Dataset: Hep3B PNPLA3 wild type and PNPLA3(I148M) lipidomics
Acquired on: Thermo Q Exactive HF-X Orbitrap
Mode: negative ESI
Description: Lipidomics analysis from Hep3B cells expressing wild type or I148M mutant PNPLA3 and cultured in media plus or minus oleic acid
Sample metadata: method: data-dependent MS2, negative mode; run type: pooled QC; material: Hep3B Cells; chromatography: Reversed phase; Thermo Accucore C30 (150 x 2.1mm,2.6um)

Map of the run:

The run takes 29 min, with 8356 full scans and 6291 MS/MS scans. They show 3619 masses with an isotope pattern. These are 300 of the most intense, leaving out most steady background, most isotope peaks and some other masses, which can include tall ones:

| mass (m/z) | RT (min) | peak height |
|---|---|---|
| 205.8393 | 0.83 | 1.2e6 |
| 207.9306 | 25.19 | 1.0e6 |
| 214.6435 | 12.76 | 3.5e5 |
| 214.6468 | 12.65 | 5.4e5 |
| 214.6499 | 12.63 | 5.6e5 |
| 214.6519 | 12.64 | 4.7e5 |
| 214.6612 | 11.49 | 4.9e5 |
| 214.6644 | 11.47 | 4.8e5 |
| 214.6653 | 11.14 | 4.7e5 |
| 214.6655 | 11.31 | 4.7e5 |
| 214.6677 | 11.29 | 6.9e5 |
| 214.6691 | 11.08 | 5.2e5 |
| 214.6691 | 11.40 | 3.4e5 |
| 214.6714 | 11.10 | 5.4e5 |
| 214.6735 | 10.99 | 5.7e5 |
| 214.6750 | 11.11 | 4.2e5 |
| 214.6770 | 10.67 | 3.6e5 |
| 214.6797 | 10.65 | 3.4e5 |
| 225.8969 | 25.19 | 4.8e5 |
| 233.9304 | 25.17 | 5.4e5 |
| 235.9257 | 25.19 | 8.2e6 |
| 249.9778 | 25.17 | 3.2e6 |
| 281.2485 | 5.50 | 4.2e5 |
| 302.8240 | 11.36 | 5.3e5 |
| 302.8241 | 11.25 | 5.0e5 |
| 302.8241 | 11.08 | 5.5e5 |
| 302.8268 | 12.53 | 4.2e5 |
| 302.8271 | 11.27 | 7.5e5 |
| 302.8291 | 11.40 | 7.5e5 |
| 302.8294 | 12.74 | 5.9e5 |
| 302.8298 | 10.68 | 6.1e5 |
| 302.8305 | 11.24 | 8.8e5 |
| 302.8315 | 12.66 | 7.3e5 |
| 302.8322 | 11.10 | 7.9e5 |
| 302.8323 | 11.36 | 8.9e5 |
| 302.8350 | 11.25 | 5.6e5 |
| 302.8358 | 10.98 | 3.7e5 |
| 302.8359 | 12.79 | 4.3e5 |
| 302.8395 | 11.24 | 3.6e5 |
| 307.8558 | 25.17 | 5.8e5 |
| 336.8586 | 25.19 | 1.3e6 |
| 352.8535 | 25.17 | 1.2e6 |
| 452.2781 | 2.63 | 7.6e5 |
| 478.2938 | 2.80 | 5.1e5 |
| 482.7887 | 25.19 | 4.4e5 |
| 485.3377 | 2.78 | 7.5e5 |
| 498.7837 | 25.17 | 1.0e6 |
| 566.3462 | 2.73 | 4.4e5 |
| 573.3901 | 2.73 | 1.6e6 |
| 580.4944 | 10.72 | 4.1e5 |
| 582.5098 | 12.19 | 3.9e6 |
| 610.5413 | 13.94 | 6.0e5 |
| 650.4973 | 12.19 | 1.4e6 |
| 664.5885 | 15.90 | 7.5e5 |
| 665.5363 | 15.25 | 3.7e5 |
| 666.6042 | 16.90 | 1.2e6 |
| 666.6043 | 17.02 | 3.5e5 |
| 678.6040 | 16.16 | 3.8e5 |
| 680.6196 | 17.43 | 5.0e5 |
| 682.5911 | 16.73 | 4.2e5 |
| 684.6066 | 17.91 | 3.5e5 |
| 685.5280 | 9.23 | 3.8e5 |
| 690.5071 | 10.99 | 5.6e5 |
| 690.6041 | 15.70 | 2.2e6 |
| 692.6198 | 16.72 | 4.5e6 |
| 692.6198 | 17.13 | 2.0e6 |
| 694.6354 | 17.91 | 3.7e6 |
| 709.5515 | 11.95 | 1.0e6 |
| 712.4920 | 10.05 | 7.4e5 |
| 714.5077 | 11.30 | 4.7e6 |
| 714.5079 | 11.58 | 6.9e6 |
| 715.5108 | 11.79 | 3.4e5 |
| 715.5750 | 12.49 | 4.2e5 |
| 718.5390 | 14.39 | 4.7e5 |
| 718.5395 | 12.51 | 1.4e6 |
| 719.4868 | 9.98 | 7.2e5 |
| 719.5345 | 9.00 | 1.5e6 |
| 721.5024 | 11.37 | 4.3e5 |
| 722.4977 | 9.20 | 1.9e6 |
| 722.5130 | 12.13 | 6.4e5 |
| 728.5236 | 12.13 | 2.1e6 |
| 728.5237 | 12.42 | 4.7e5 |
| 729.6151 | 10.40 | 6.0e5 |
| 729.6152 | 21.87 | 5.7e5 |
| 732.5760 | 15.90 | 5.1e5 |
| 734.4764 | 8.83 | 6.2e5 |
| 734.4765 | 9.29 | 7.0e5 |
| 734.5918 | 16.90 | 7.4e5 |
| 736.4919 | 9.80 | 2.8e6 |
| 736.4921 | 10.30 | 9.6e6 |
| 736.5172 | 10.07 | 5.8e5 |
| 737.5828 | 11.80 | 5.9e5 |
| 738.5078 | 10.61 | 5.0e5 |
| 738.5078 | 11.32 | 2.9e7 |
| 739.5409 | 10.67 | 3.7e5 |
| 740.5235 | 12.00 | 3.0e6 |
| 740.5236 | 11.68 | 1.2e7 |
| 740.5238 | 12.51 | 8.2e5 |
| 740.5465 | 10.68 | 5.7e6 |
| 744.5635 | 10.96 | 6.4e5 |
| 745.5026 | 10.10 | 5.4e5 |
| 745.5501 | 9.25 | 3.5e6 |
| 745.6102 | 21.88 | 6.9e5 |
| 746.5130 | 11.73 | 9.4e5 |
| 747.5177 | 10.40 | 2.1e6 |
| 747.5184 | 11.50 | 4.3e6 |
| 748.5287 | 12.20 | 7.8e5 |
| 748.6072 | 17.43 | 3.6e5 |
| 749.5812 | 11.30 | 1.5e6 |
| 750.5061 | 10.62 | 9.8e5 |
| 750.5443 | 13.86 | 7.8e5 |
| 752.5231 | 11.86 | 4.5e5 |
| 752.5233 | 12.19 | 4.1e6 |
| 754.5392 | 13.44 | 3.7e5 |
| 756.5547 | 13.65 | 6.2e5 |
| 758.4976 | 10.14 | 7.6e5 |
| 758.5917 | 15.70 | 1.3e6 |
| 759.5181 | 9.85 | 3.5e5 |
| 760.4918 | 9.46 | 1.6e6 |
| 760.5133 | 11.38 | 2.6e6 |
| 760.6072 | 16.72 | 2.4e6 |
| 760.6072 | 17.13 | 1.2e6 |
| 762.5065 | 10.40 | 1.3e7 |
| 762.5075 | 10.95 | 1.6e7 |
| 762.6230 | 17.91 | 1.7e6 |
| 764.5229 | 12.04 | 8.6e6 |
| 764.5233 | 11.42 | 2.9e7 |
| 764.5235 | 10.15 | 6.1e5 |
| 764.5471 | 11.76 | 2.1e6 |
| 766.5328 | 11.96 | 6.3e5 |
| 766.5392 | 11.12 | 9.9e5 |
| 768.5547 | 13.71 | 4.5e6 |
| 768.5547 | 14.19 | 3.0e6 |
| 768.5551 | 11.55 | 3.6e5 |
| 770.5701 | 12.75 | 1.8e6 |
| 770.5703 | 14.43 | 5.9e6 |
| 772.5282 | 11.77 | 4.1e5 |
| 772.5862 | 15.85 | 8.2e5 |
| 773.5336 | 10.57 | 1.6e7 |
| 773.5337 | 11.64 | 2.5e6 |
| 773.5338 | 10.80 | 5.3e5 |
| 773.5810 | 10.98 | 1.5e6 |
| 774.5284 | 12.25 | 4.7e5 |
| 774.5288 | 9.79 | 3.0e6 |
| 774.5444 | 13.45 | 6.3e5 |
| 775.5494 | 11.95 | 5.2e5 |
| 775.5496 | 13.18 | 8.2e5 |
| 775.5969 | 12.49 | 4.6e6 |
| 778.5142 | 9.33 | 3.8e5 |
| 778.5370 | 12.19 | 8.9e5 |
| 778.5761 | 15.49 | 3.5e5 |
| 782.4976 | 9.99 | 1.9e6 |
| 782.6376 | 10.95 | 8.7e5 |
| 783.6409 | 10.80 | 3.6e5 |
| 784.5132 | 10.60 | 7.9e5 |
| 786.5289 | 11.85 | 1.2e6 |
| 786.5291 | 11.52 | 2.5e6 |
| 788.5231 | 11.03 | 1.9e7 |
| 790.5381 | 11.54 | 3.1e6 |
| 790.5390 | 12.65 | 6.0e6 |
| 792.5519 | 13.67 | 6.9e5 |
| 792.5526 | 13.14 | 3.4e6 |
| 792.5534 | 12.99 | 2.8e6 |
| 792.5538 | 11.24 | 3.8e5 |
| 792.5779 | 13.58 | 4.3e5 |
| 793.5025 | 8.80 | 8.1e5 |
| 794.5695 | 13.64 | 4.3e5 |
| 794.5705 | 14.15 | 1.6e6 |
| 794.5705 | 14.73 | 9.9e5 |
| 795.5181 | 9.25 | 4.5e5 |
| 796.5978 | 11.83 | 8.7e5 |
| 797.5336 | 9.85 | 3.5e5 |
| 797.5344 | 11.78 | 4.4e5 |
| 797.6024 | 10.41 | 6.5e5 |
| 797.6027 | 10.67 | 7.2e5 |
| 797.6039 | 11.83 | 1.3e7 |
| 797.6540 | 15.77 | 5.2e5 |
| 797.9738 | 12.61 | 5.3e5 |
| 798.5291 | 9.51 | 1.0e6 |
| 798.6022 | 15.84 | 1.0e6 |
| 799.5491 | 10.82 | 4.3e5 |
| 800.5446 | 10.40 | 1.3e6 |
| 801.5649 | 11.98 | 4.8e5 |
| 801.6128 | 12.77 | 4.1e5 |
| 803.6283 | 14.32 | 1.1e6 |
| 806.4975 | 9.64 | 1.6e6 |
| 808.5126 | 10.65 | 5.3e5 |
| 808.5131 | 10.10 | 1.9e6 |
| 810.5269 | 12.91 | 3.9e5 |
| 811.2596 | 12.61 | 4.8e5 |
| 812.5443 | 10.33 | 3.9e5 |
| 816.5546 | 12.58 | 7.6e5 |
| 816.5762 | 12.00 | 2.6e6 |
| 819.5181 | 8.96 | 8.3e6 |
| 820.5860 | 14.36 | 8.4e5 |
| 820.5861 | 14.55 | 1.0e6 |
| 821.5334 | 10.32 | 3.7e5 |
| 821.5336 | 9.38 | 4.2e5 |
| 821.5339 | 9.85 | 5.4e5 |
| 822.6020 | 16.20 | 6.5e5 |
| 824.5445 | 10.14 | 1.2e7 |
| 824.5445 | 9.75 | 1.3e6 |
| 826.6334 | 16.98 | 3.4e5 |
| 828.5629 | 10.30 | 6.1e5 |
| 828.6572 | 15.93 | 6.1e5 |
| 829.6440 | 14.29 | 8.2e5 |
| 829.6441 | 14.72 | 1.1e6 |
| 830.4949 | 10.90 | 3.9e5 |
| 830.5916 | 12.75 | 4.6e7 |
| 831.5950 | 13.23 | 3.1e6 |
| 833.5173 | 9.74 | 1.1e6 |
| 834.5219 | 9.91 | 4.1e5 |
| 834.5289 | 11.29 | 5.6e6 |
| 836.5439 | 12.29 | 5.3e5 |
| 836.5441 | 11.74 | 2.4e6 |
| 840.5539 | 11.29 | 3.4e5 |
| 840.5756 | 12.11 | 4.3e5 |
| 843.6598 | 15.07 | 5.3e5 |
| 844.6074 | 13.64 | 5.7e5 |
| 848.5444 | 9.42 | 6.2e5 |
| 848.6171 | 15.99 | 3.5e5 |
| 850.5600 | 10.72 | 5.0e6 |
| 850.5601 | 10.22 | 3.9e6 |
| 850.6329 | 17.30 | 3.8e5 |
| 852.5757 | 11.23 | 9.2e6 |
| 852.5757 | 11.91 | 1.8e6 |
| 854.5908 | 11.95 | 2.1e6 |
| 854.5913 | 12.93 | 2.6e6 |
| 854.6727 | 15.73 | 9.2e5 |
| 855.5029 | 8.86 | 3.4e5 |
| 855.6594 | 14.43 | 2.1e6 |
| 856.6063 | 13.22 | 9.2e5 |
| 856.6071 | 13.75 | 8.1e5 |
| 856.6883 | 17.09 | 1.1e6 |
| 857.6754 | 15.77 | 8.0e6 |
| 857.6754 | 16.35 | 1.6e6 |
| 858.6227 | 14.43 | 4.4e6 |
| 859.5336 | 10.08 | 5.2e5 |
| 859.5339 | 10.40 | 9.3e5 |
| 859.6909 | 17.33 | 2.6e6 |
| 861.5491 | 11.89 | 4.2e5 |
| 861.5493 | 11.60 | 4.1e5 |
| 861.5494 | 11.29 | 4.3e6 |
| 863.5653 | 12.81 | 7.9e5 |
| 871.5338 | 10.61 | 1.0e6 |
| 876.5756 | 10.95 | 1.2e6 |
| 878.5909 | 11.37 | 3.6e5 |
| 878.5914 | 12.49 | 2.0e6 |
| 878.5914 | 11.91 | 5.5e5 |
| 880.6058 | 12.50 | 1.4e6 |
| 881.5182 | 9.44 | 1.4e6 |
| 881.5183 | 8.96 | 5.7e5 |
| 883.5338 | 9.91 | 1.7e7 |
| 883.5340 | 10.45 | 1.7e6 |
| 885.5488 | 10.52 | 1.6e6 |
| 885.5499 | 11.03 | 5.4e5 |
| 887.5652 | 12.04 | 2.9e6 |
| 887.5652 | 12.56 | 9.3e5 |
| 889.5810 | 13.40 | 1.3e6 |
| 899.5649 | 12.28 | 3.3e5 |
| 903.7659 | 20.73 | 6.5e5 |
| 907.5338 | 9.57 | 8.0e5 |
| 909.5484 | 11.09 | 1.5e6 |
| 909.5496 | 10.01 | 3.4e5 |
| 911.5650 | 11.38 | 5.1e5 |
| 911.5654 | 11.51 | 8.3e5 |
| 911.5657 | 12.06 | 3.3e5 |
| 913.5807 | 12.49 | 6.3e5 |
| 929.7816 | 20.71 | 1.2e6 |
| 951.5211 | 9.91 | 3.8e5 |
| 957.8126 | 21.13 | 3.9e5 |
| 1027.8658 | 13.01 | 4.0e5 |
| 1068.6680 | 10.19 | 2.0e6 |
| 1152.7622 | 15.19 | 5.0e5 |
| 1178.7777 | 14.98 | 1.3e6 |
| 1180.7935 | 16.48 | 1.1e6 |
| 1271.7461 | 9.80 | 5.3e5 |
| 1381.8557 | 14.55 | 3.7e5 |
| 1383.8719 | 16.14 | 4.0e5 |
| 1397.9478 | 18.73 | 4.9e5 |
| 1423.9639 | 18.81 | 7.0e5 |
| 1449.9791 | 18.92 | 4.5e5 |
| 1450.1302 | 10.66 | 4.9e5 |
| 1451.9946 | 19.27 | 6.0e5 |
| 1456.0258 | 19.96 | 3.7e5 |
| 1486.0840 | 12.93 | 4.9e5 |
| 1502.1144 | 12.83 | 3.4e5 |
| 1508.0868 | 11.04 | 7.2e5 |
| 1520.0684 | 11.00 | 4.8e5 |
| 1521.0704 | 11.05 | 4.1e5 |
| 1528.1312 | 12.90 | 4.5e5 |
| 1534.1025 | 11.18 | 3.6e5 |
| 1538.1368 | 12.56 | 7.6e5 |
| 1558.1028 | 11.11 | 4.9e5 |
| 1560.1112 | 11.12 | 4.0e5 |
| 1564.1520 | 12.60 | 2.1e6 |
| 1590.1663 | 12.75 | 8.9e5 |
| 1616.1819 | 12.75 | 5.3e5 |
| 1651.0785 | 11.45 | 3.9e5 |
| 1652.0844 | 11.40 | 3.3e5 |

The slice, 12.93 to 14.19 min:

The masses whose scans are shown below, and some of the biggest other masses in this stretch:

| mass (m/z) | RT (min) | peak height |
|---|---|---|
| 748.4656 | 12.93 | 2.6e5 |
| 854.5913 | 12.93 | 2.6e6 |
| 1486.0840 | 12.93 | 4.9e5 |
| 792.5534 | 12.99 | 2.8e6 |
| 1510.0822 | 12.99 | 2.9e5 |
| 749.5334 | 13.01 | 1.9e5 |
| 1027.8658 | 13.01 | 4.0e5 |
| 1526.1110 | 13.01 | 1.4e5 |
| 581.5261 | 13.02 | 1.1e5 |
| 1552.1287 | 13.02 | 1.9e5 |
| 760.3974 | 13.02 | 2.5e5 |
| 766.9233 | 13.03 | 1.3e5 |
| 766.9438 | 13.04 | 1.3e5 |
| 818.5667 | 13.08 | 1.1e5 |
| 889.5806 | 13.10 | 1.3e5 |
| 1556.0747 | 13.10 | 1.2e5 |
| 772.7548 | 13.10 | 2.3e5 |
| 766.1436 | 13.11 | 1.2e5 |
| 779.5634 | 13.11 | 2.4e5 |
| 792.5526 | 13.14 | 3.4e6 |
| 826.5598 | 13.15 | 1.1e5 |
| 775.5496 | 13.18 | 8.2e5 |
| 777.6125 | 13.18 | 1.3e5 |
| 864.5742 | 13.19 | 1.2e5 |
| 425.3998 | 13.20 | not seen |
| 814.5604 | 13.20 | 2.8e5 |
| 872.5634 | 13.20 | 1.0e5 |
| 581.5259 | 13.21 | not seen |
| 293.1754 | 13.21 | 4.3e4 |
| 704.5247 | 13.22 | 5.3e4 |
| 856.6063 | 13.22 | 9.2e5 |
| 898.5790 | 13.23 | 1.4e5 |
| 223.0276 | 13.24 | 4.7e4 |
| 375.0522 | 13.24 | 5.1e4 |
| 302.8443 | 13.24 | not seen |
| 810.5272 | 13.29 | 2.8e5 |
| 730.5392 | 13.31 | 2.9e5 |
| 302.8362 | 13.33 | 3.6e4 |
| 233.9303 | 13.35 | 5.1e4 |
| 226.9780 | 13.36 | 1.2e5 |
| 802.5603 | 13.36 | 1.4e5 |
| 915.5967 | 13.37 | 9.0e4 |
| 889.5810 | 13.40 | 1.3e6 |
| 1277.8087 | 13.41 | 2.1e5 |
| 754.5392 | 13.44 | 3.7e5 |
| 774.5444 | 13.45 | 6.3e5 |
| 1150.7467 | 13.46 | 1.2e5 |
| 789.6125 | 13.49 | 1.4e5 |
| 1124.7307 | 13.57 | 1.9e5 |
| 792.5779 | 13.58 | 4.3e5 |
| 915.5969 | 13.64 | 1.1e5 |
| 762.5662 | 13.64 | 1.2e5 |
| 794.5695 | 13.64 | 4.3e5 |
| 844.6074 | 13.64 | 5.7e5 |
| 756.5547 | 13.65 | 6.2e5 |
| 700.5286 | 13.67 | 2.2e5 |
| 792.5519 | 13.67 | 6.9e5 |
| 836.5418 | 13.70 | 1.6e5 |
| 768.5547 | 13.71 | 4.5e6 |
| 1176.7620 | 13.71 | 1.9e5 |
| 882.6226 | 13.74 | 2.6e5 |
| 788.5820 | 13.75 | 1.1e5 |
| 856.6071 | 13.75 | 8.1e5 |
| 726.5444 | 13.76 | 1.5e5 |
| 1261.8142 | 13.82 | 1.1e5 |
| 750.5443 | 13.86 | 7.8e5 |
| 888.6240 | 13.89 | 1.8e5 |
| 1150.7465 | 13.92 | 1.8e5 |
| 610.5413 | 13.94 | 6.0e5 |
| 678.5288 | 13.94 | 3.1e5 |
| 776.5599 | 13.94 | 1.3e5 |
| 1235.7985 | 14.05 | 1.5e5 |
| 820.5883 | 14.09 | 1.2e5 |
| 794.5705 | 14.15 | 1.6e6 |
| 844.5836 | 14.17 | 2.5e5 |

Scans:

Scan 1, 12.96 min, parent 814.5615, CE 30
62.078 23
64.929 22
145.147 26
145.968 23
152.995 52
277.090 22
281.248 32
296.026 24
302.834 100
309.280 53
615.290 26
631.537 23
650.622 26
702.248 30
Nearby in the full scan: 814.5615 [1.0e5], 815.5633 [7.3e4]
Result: Ion formula probably C44H81NO10P-. A better scan would help confirm this.

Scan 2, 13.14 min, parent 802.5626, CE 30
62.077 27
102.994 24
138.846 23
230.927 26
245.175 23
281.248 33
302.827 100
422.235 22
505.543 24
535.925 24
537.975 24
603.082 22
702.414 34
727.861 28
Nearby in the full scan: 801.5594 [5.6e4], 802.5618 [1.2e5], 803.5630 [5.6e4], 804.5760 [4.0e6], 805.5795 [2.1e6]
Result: Ion formula probably C43H81NO10P-. A better scan would help confirm this. Some main peaks are unassigned, so the spectrum may be mixed.

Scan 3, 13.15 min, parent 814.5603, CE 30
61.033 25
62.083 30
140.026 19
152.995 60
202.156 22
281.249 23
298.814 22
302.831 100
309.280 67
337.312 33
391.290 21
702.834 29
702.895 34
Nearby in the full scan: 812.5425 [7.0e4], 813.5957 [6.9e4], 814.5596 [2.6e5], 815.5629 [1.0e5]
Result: The ion is C44H81NO10P-.

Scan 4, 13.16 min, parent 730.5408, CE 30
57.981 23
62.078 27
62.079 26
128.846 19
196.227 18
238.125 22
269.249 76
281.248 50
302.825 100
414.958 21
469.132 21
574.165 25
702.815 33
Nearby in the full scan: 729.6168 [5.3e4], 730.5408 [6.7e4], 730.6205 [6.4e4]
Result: Ion formula probably C40H77NO8P-. A better scan would help confirm this. Some main peaks are unassigned, so the spectrum may be mixed.

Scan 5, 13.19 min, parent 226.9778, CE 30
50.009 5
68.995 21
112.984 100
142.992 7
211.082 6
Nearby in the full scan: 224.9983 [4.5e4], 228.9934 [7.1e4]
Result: Ion formula probably C4HF6O4-.

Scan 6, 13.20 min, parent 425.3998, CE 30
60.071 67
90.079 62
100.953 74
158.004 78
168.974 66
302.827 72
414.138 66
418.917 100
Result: Ion formula probably C27H53O3-. Some main peaks are unassigned, so the spectrum may be mixed.

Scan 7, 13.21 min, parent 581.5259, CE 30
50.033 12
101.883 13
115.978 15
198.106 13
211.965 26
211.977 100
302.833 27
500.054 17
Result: Reads as inorganic or metal-containing ion.

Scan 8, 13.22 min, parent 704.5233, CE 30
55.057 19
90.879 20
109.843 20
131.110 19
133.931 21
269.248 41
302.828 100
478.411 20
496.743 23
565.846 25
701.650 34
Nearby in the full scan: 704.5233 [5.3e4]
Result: Ion formula probably C38H75NO8P-. Some main peaks are unassigned, so the spectrum may be mixed.

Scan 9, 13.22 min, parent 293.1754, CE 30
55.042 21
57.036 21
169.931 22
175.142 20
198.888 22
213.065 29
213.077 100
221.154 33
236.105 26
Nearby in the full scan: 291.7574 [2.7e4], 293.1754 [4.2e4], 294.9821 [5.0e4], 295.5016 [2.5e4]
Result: Ion formula probably C17H25O4-. Some main peaks are unassigned, so the spectrum may be mixed.

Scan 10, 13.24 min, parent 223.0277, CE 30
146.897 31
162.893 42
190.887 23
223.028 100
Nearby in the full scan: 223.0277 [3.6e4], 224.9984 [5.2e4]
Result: Reads as inorganic or metal-containing ion.

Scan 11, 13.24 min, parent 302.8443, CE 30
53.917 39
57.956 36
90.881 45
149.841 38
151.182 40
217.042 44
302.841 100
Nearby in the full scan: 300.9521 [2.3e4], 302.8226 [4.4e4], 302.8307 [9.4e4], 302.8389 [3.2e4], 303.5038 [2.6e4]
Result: Reads as inorganic or metal-containing ion.

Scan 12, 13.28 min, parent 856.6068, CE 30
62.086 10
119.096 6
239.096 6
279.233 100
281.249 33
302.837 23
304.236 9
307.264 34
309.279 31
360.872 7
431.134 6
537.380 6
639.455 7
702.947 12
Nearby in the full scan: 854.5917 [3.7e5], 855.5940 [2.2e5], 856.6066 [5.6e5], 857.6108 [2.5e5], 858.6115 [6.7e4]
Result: Lipid PC 38:3 (C46H86NO8P, [M+HCOO]-); chains and positions are not fixed.
Assigned peaks: 279.233: C18H31O2- | 281.249: C18H33O2- | 307.264: C20H35O2- | 309.279: C20H37O2- | 537.380: C31H53O7-

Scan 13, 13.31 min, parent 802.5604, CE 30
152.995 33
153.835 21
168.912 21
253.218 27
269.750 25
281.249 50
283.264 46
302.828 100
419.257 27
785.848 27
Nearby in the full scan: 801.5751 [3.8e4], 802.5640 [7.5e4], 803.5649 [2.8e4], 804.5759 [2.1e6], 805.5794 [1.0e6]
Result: Ion formula probably C43H81NO10P-. Some main peaks are unassigned, so the spectrum may be mixed.

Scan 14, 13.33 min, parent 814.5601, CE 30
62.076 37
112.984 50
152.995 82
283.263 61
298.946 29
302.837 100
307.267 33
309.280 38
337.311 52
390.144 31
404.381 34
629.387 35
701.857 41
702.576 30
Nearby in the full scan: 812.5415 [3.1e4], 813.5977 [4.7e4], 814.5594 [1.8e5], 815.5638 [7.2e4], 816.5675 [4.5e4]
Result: Ion formula probably C44H81NO10P-.

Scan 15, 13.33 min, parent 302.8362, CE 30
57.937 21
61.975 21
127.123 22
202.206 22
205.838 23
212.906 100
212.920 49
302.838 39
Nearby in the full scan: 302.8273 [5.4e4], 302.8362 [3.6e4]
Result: Reads as inorganic or metal-containing ion. The spectrum may be mixed.

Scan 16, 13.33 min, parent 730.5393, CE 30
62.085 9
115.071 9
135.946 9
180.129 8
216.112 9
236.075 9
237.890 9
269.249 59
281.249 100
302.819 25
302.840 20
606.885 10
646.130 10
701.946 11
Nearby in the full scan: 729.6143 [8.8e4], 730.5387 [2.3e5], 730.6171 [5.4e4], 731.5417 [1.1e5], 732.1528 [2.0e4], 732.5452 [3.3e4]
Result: C40H77NO8P-; most likely C40H78NO8P as [M-H]-. No structure assigned. Likely class: Glycerophospholipids.
Assigned peaks: 269.249: C17H33O2- | 281.249: C18H33O2-

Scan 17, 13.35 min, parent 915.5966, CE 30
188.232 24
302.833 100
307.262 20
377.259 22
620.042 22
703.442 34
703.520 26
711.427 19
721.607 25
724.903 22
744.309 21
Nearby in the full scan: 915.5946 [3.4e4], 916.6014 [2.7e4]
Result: Ion formula probably C49H88O13P-. Some main peaks are unassigned, so the spectrum may be mixed.

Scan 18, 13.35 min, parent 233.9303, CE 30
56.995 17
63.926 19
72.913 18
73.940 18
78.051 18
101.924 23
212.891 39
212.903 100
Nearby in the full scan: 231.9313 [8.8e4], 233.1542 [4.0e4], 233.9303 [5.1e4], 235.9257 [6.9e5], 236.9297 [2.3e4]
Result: Reads as inorganic or metal-containing ion.

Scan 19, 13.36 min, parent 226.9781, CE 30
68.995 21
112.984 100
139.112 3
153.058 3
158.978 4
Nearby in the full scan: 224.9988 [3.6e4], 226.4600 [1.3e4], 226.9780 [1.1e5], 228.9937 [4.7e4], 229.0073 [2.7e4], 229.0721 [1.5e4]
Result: Ion formula probably C4HF6O4-. A better scan would help confirm this.
Assigned peaks: 112.984: C2F3O2-

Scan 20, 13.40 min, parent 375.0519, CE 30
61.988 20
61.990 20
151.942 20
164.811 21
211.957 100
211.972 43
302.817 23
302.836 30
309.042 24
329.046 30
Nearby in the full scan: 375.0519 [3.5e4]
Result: Reads as inorganic or metal-containing ion.

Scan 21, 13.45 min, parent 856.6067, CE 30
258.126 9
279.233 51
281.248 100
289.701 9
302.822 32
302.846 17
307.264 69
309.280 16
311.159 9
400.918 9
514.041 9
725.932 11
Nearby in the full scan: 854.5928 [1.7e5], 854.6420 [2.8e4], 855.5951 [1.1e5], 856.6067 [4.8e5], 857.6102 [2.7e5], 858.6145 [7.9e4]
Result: C47H87NO10P-; most likely C46H86NO8P as [M+HCOO]-. No structure assigned. Likely class: Glycerophospholipids.
Assigned peaks: 258.126: C12H21NO3P- | 279.233: C18H31O2- | 281.248: C18H33O2- | 307.264: C20H35O2- | 309.280: C20H37O2-

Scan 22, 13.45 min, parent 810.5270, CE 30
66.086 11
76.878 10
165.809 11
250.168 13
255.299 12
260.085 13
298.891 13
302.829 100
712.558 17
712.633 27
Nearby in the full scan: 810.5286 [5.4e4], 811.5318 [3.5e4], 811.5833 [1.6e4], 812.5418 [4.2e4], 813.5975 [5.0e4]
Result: Ion formula probably C44H77NO10P-. A better scan would help confirm this. Some main peaks are unassigned, so the spectrum may be mixed.

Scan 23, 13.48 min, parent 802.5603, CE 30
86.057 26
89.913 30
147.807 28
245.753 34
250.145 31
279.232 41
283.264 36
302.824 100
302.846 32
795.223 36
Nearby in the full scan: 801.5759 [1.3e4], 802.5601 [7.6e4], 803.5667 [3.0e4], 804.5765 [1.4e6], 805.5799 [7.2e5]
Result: Ion formula probably C43H81NO10P-. Some main peaks are unassigned, so the spectrum may be mixed.

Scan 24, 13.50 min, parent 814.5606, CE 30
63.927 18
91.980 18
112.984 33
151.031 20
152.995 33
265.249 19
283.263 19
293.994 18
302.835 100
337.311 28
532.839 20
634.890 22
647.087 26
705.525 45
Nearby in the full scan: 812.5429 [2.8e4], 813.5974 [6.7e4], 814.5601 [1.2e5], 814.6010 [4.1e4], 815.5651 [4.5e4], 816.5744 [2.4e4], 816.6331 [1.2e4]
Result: Ion formula probably C44H81NO10P-. Some main peaks are unassigned, so the spectrum may be mixed.

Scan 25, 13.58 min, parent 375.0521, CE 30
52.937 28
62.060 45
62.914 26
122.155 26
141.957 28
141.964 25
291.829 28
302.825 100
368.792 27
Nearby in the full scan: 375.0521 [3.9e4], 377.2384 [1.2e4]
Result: Reads as inorganic or metal-containing ion.

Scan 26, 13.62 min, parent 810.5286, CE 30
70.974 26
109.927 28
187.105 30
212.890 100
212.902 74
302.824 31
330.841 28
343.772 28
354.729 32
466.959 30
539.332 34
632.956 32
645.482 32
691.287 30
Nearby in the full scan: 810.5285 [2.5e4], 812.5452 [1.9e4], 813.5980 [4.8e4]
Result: Ion formula probably C44H77NO10P-. Some main peaks are unassigned, so the spectrum may be mixed.

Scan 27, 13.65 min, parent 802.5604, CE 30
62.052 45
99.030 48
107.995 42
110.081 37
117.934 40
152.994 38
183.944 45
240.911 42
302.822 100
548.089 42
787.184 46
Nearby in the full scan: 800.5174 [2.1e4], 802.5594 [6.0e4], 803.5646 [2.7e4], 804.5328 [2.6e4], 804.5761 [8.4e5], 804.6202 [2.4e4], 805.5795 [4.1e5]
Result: Ion formula probably C43H81NO10P-. Some main peaks are unassigned, so the spectrum may be mixed.

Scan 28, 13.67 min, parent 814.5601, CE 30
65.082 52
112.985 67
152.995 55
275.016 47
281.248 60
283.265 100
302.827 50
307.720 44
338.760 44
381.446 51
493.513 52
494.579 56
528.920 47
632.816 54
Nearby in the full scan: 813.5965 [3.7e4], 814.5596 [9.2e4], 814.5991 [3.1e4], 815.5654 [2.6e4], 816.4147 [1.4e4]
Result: Ion formula probably C44H81NO10P-. Some main peaks are unassigned, so the spectrum may be mixed.

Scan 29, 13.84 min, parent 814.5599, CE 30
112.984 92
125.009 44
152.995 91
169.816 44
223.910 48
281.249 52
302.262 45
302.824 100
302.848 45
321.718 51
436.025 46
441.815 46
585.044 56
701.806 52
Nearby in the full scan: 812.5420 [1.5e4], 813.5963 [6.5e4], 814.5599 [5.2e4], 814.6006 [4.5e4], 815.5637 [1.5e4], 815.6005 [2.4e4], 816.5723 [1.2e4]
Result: Ion formula probably C44H81NO10P-. Some main peaks are unassigned, so the spectrum may be mixed.

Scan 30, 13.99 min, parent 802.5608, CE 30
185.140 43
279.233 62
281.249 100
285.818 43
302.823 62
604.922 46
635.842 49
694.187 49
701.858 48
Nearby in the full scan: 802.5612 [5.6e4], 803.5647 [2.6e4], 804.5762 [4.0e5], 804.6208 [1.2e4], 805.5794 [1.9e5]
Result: Ion formula probably C43H81NO10P-. Some main peaks are unassigned, so the spectrum may be mixed.

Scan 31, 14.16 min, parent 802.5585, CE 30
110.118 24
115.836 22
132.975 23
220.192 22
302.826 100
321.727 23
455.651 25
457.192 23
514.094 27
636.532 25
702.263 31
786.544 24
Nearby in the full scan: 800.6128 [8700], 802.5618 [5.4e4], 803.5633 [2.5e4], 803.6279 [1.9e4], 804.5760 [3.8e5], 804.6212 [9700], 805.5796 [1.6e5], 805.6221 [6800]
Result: Ion formula probably C43H81NO10P-. This ion alone may not settle the call. Some main peaks are unassigned, so the spectrum may be mixed.

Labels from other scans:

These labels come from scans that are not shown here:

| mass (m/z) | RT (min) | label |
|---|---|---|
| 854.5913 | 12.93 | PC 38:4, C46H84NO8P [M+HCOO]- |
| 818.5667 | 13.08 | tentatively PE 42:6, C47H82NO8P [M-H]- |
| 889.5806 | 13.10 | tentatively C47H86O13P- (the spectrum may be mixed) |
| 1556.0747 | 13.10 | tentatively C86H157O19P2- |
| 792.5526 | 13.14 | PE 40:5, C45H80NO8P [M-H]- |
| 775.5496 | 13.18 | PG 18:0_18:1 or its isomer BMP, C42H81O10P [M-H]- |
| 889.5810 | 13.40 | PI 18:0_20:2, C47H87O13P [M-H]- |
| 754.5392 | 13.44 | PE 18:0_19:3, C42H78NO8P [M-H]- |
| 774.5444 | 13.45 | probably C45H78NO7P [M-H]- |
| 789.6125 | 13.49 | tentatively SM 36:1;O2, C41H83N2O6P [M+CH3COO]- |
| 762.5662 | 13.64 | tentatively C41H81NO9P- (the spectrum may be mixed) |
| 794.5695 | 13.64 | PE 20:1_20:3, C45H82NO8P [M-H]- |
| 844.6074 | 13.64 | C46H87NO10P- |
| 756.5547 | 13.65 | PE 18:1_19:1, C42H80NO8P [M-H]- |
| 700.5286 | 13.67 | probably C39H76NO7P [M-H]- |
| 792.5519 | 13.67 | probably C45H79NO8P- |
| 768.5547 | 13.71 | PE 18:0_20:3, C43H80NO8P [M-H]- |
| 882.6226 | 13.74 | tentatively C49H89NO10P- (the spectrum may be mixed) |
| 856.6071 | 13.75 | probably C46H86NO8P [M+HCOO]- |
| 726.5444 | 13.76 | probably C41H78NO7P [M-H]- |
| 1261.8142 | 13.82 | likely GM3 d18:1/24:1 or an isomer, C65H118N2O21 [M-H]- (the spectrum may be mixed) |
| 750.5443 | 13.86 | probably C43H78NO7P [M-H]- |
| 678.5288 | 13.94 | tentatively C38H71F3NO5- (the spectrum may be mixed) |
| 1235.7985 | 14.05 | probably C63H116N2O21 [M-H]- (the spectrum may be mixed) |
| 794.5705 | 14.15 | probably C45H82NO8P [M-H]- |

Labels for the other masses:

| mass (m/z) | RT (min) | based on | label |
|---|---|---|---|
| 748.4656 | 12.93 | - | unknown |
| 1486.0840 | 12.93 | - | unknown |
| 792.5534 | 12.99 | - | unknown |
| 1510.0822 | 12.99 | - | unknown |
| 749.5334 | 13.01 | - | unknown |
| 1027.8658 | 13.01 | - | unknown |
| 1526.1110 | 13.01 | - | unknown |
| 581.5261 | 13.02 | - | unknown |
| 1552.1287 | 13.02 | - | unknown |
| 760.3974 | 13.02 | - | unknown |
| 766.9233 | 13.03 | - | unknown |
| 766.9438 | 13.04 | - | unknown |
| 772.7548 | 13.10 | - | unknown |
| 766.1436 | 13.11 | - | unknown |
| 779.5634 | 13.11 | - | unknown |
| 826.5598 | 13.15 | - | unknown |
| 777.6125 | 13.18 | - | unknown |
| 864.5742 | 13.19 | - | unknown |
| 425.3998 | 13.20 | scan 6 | tentatively C27H53O3- (the spectrum may be mixed) (not in the survey scan, so doubtful) |
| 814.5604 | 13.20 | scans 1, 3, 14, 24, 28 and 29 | tentatively C44H81NO10P- |
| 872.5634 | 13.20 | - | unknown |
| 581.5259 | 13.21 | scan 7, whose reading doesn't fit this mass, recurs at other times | unknown (perhaps background, or a peak's tail) |
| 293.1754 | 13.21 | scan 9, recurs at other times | tentatively C17H25O4- (the spectrum may be mixed) (perhaps background, or a peak's tail) |
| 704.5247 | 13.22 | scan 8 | tentatively C38H75NO8P- (the spectrum may be mixed) |
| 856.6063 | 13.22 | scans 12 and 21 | PC 38:3, C46H86NO8P [M+HCOO]- |
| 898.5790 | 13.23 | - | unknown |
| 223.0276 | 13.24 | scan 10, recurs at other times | probably an inorganic or metal-containing ion (perhaps background, or a peak's tail) |
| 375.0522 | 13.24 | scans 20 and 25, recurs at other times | probably an inorganic or metal-containing ion (perhaps background, or a peak's tail) |
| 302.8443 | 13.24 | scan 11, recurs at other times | probably an inorganic or metal-containing ion (not in the survey scan, so doubtful) (perhaps background, or a peak's tail) |
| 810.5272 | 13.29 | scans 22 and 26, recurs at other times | tentatively C44H77NO10P- (the spectrum may be mixed) (perhaps background, or a peak's tail) |
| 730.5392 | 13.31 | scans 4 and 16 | probably C40H78NO8P [M-H]- |
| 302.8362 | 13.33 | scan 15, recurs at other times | probably an inorganic or metal-containing ion (perhaps background, or a peak's tail) |
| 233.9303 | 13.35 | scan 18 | probably an inorganic or metal-containing ion |
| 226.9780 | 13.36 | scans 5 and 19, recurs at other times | tentatively C4HF6O4- (perhaps background, or a peak's tail) |
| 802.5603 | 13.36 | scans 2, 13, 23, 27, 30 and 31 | tentatively C43H81NO10P- (the spectrum may be mixed) |
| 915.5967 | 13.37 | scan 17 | tentatively C49H88O13P- (the spectrum may be mixed) |
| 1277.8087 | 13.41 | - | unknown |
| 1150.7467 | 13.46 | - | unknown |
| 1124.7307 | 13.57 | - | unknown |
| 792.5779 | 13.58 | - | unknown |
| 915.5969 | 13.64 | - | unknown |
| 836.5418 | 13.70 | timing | probably [M-H+HCOONa]- of the molecule that gives 768.5547 (PE 18:0_20:3) |
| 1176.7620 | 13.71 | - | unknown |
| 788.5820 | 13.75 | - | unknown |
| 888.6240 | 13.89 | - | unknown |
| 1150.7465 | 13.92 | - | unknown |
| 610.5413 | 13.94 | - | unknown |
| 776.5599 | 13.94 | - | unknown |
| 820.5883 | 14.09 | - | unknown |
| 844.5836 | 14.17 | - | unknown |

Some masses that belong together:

- At 13.71 min, 2 masses probably come from one molecule, PE 18:0_20:3 (C43H80NO8P): 768.5547 [M-H]- and 836.5418 [M-H+HCOONa]-.